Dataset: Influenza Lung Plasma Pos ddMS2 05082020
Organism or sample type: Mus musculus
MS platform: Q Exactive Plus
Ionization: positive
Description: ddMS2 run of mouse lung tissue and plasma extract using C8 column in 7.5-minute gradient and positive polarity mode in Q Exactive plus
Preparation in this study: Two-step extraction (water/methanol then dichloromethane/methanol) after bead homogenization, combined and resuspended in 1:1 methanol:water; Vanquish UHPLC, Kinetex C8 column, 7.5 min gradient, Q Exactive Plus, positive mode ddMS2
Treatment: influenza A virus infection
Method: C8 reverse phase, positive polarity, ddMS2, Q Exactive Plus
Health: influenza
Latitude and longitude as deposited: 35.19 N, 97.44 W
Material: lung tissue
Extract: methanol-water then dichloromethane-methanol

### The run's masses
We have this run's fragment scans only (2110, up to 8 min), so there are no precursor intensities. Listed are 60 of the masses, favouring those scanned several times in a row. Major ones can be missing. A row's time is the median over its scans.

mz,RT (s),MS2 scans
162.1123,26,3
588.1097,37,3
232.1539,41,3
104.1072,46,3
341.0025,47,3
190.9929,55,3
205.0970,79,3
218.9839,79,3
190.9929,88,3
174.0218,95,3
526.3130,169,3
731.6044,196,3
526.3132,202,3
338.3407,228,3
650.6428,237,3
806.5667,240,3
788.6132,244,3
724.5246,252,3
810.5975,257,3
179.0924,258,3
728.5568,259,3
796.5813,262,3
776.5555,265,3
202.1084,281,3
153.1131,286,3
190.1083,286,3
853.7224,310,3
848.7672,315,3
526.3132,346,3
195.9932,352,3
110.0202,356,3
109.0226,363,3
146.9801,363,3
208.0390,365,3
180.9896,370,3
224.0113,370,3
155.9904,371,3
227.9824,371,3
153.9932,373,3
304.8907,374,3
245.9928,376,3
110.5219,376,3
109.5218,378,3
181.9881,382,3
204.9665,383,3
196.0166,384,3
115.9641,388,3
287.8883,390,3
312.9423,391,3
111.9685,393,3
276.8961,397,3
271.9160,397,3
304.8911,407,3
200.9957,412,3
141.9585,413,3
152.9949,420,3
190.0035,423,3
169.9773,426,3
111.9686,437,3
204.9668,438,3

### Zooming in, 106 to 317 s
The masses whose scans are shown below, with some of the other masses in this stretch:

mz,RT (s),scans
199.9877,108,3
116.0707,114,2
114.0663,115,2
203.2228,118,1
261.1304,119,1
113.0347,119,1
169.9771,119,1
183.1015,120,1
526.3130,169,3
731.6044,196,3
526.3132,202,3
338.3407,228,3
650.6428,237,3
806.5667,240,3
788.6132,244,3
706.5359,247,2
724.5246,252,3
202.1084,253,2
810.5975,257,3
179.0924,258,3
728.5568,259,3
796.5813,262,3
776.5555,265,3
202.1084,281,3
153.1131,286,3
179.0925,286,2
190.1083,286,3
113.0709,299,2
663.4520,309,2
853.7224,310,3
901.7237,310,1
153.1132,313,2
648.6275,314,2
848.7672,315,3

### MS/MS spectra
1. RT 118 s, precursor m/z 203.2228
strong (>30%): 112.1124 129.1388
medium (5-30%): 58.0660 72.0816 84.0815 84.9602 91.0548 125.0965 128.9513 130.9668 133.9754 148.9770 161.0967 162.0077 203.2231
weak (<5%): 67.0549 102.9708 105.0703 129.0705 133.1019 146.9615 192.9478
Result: Likely Spermine, NCCCNCCCCNCCCN (C10H26N4, [M+H]+).

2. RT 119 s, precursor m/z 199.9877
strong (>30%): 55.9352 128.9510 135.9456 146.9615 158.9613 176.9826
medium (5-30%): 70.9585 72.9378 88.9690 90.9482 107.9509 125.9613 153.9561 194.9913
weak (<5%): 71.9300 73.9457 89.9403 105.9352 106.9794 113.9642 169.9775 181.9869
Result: Reads as inorganic or metal-containing ion. Confidence 0.80.

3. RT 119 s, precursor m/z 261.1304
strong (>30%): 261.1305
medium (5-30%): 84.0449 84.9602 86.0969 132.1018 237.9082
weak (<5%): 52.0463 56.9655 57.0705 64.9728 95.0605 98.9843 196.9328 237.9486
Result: Reads as inorganic or metal-containing ion. A better scan would help confirm this. Confidence 0.78.

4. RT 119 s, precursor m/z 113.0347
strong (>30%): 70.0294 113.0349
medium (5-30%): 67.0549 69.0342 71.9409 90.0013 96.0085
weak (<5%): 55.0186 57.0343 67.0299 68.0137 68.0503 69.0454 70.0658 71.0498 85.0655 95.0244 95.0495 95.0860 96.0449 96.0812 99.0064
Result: Likely Uracil, O=c1cc[nH]c(=O)[nH]1 (C4H4N2O2, [M+H]+). Confidence 0.80.
Annotated peaks:
  113.0349 precursor
  96.0085 C4H2NO2+ (NH3 lost)
  95.0244 C4H3N2O+ (H2O lost)
  70.0294 C3H4NO+ (HNCO lost)
  69.0454 C3H5N2+ (CO2 lost)
  57.0343 C3H5O+ (CN2O lost)
Chance of each structure for C4H4N2O2 [M+H]+:
  Uracil, O=c1cc[nH]c(=O)[nH]1 0.80
  other 0.20

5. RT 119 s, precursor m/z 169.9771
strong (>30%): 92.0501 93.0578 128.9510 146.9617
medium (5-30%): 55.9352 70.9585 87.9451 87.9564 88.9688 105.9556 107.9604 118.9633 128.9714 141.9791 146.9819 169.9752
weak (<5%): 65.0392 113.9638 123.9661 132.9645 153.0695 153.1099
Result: Reads as inorganic or metal-containing ion. Confidence 0.80.

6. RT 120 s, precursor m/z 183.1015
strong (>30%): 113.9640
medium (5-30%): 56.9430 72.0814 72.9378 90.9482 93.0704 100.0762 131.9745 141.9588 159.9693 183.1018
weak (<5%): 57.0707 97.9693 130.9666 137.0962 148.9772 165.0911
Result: Reads as inorganic or metal-containing ion. Confidence 0.80.

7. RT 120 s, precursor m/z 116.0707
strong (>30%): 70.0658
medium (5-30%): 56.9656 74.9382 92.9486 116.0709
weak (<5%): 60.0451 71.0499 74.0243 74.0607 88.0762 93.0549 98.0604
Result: Likely Proline, O=C(O)C1CCCN1 (C5H9NO2, [M+H]+). Confidence 0.78.
Annotated peaks:
  116.0709 precursor
  98.0604 C5H8NO+ (H2O lost)
  88.0762 C4H10NO+ (CO lost)
  70.0658 C4H8N+ pyrrolinium (proline/pyrrolidine immonium)
Chance of each structure for C5H9NO2 [M+H]+:
  Proline, O=C(O)C1CCCN1 0.78
  2-(prop-1-enylamino)acetic acid, CC=CNCC(=O)O 0.03
  other 0.19

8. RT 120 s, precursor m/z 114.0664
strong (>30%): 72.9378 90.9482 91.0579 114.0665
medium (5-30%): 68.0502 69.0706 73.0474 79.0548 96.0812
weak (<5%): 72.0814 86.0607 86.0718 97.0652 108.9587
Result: Tentative composition C4H8N3O+. A better scan would help confirm this.

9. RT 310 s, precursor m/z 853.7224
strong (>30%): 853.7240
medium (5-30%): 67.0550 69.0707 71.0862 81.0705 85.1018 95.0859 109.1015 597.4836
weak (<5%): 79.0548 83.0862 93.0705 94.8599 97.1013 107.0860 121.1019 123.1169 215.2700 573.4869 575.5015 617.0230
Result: Low-mass fragments fit 123.1169 C9H15+, 121.1019 C9H13+, 109.1015 C8H13+, 107.0860 C8H11+, 97.1013 C7H13+, 95.0859 C7H11+, 93.0705 C7H9+, 85.1018 C6H13+, 83.0862 C6H11+, 81.0705 C6H9+, 79.0548 C6H7+, 71.0862 C5H11+, 69.0707 C5H9+, 67.0550 C5H7+.

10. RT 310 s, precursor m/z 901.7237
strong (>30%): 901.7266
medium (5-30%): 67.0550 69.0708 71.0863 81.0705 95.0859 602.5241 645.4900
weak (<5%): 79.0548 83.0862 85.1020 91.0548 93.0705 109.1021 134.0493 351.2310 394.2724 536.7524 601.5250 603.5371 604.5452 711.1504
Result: Likely formula C57H98O6 ([M+Na]+, ion C57H98NaO6+). Confidence 0.95. Class: Glycerolipids.
Annotated peaks:
  901.7266 precursor
  645.4900 C41H66NaO4+
  394.2724 C23H38O5+•
  351.2310 C22H32NaO2+
  109.1021 C8H13+
  95.0859 C7H11+
  93.0705 C7H9+
  91.0548 C7H7+
  85.1020 C6H13+
  83.0862 C6H11+
  81.0705 C6H9+
  79.0548 C6H7+
  71.0863 C5H11+
  69.0708 C5H9+
  67.0550 C5H7+

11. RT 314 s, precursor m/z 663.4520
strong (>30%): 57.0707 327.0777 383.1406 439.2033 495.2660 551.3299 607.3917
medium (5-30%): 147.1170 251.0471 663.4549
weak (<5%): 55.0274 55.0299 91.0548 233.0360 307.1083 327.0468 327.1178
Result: Ranked ion formulas (unconfirmed): C44H59N2O3+, score 0.12. Neutral losses: C4H8 to 607.3917. Low-mass fragments fit 147.1170 C11H15+, 57.0707 C4H9+.

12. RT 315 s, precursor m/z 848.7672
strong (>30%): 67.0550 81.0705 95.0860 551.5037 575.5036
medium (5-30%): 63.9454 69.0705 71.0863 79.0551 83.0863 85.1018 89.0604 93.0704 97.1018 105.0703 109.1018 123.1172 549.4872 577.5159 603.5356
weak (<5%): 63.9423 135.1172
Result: Level 3: TG 50:2 | C53H98O6 | [M+NH4]+. Sum composition; the individual chains are not resolved.
Annotated peaks:
  603.5356 C39H71O4+
  575.5036 C37H67O4+
  551.5037 C35H67O4+
  135.1172 C10H15+
  123.1172 C9H15+
  109.1018 C8H13+
  105.0703 C8H9+
  97.1018 C7H13+
  95.0860 C7H11+
  93.0704 C7H9+
  85.1018 C6H13+
  83.0863 C6H11+
  81.0705 C6H9+
  79.0551 C6H7+
  71.0863 C5H11+
  69.0705 C5H9+
  67.0550 C5H7+

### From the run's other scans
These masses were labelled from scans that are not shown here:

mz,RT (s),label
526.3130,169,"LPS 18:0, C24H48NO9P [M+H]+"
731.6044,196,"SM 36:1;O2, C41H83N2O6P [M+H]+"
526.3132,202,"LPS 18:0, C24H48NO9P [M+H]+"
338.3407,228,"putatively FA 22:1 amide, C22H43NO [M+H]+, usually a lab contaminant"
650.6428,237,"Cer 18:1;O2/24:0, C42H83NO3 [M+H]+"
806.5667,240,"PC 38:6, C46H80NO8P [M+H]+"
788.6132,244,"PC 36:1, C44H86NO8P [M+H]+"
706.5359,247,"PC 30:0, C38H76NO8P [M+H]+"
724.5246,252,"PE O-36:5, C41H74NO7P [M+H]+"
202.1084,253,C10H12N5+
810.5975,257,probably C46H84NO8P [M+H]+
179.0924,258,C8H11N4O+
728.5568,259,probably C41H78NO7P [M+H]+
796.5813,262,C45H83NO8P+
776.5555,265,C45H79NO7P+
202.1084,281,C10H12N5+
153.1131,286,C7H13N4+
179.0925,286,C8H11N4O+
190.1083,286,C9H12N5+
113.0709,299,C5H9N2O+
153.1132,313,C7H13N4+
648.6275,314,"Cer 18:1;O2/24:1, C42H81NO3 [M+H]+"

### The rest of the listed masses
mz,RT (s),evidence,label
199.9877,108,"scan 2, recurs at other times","probably an inorganic or metal-containing ion (perhaps background, or a peak's tail)"
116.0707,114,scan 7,"likely Proline, C5H9NO2 [M+H]+"
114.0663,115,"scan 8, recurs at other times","tentatively C4H8N3O+ (perhaps background, or a peak's tail)"
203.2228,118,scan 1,"likely Spermine, C10H26N4 [M+H]+"
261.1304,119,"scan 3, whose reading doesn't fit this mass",unknown
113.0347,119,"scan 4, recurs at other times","likely Uracil, C4H4N2O2 [M+H]+ (perhaps background, or a peak's tail)"
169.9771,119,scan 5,probably an inorganic or metal-containing ion
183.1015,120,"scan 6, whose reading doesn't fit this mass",unknown
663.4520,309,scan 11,unknown
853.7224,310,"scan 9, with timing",probably [M+Na]+ of the molecule that gives 848.7672 (TG 50:2)
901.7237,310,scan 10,probably C57H98O6 [M+Na]+
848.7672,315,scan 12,"TG 50:2, C53H98O6 [M+NH4]+"

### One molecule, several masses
- At 315 s, 2 masses probably come from one molecule, TG 50:2 (C53H98O6): 848.7672 [M+NH4]+ and 853.7224 [M+Na]+.